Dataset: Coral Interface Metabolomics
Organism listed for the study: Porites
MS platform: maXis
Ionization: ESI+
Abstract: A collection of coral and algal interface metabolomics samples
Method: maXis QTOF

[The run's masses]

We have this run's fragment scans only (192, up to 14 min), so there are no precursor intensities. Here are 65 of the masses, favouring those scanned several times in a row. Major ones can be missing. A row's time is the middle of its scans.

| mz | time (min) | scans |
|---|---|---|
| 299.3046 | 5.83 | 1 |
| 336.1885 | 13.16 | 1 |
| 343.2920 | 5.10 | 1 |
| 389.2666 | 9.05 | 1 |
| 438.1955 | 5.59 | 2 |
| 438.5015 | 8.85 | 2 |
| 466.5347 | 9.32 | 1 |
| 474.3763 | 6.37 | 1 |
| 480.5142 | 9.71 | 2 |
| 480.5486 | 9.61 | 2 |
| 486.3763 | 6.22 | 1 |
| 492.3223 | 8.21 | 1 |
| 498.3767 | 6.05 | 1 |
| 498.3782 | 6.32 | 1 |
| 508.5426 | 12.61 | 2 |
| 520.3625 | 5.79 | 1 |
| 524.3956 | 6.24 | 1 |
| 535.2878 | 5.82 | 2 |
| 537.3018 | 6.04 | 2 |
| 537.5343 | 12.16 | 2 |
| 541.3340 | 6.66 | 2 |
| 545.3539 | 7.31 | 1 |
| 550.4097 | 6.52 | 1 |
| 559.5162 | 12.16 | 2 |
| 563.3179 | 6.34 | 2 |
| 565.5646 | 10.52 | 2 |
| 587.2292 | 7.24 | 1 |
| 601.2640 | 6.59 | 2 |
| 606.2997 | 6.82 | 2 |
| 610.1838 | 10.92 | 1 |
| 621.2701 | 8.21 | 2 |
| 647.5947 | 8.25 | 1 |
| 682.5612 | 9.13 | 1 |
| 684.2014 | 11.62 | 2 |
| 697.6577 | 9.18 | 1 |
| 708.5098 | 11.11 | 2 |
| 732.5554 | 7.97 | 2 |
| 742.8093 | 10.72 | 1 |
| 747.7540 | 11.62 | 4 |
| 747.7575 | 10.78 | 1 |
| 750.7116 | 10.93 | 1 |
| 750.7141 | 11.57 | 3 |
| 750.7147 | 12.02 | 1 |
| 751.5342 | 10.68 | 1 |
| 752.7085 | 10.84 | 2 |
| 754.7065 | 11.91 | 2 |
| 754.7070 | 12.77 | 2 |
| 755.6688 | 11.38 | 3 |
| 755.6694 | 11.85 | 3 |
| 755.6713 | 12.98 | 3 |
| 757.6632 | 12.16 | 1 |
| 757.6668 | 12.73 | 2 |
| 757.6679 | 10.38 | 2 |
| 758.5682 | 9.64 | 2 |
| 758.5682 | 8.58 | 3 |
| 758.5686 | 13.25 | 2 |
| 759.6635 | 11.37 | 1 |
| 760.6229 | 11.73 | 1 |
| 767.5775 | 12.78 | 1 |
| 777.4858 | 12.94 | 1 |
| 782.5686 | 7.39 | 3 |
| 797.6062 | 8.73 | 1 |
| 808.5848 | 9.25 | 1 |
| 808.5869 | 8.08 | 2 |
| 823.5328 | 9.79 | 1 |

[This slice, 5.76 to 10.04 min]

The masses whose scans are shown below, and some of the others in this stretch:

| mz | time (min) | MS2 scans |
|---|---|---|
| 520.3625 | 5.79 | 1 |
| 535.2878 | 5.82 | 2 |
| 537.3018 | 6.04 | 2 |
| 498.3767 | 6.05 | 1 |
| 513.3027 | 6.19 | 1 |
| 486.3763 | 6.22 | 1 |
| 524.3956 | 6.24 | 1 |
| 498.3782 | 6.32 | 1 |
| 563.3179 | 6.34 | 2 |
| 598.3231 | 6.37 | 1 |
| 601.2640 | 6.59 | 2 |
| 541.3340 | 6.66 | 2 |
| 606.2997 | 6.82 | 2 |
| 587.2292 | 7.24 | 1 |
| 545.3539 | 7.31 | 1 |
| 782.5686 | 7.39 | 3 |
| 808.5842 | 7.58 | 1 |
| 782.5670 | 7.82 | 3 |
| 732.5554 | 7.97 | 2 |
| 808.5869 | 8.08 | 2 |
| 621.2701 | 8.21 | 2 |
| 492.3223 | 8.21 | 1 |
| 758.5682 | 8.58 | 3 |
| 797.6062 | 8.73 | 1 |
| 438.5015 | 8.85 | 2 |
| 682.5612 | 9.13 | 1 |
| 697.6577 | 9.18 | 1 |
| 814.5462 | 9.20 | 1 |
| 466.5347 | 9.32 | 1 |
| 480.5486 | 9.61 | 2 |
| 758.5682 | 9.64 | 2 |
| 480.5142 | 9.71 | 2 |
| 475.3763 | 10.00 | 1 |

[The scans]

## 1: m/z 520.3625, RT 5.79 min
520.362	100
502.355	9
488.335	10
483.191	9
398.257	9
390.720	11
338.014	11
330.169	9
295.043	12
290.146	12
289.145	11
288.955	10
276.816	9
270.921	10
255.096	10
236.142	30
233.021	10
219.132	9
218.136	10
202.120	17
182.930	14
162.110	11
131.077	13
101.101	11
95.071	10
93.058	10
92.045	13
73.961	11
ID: Ion formula probably C30H50NO6+.

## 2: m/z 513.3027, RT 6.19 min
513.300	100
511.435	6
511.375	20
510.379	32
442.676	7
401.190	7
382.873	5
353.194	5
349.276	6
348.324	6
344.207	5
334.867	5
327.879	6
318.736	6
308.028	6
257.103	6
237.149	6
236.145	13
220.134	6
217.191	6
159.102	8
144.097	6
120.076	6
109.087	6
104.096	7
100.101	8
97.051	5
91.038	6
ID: Small ions: 159.102 C8H15O3+, 97.051 C3H5N4+.

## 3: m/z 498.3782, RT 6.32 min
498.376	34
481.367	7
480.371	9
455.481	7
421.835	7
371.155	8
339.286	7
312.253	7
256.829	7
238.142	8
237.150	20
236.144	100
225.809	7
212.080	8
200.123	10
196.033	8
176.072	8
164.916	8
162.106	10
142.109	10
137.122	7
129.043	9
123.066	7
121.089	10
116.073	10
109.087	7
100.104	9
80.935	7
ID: Ion formula probably C28H52NO6+. (p = 0.83).
Peaks: 123.066 = C4H11O4+ | 236.144 = C17H18N+ | 312.253 = C18H34NO3+ | 480.371 = C28H50NO5+ (H2O lost) | 498.376 = precursor

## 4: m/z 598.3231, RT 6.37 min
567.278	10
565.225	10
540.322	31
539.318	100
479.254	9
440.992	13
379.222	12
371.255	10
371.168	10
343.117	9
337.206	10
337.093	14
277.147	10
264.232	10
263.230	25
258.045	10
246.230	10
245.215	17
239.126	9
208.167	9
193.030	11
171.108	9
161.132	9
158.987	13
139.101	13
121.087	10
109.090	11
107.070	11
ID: Small ions: 161.132 C12H17+, 121.087 C5H13O3+, 107.070 C4H11O3+.

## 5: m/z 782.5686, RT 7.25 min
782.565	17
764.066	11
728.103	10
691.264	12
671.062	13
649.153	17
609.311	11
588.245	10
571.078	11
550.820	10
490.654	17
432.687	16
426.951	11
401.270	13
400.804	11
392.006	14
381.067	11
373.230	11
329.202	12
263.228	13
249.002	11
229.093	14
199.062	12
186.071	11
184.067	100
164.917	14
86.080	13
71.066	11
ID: Ion formula probably C44H81NO8P+. Much of the strong signal is not assigned to this ion.

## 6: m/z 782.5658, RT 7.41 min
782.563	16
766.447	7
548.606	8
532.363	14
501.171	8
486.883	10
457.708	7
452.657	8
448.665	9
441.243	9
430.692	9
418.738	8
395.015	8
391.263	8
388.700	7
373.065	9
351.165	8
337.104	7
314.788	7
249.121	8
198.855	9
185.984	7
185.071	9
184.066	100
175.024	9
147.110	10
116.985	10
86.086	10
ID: Ion formula probably C42H82NNaO8P+.

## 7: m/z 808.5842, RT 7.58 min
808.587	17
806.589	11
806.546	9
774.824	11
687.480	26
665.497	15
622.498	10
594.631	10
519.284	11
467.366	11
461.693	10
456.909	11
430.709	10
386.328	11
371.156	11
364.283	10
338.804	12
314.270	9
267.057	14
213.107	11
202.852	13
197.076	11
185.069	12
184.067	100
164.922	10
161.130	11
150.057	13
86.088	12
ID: Ion formula probably C46H83NO8P+. Much of the strong signal is not assigned to this ion.

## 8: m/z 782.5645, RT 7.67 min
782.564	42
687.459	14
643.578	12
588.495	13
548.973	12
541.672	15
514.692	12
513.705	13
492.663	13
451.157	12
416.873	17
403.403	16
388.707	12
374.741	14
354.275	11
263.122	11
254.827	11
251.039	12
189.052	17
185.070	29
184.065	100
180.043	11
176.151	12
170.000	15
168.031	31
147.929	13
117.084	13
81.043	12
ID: Ion formula probably C44H81NO8P+. A better scan would help confirm this.

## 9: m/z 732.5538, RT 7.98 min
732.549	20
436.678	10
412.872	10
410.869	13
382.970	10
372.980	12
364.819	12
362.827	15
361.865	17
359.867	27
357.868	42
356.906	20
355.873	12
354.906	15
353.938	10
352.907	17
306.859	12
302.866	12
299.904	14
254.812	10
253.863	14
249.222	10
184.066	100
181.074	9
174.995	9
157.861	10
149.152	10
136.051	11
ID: A weak lead: PA 37:2, C40H75O8P, [M+NH4]+. Much of the strong signal is not assigned to this ion.

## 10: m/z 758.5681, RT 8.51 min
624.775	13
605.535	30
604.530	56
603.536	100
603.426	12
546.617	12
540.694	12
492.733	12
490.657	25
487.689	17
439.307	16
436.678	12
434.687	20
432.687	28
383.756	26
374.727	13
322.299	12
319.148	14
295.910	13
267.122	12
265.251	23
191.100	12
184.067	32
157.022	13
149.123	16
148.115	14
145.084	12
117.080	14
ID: Ion formula probably C42H81NO8P+. Much of the strong signal is not assigned to this ion.

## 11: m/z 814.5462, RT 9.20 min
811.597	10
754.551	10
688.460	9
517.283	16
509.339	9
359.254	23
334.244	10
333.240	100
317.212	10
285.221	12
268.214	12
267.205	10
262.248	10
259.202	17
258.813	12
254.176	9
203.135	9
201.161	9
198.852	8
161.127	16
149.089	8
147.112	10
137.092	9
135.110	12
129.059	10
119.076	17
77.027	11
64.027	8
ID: No annotation.

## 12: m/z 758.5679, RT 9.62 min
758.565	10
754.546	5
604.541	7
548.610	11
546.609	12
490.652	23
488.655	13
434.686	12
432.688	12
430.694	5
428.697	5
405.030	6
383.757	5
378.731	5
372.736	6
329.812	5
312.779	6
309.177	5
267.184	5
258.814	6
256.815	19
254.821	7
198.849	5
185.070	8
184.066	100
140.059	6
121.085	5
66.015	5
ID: Ion formula probably C42H81NO8P+.

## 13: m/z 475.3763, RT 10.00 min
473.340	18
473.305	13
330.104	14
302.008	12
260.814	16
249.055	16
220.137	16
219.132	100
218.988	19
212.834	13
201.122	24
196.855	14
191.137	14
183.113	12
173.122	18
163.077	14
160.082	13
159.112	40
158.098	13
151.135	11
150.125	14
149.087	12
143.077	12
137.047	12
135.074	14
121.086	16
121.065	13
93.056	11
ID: Small ions: 121.086 C5H13O3+, 121.065 C8H9O+.

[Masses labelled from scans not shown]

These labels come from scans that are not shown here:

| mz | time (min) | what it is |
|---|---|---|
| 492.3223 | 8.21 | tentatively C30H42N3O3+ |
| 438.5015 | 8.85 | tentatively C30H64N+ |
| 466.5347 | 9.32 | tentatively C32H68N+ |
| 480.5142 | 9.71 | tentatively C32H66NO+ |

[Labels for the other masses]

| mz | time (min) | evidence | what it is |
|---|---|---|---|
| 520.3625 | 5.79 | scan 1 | tentatively C30H50NO6+ |
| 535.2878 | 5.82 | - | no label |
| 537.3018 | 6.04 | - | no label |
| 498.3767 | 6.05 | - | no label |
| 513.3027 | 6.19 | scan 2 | no label |
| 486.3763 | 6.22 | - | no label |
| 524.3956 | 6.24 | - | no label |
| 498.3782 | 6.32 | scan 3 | tentatively C28H52NO6+ |
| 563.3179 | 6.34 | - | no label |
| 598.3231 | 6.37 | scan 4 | no label |
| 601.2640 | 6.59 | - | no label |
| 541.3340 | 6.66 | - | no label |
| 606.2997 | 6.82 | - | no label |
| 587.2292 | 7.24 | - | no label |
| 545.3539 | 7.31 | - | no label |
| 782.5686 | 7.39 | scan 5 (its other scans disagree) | tentatively C44H81NO8P+ (the spectrum may be mixed) |
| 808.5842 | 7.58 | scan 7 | tentatively C46H83NO8P+ (the spectrum may be mixed) |
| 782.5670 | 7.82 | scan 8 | tentatively C44H81NO8P+ |
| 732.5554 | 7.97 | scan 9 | tentatively PA 37:2, C40H75O8P [M+NH4]+ (the spectrum may be mixed) |
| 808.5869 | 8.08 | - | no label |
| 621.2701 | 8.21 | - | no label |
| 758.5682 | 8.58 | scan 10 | tentatively C42H81NO8P+ (the spectrum may be mixed) |
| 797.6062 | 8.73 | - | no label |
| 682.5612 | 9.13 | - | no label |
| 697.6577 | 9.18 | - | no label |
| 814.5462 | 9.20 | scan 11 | no label |
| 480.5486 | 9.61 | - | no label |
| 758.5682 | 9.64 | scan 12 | tentatively C42H81NO8P+ |
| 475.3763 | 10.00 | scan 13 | no label |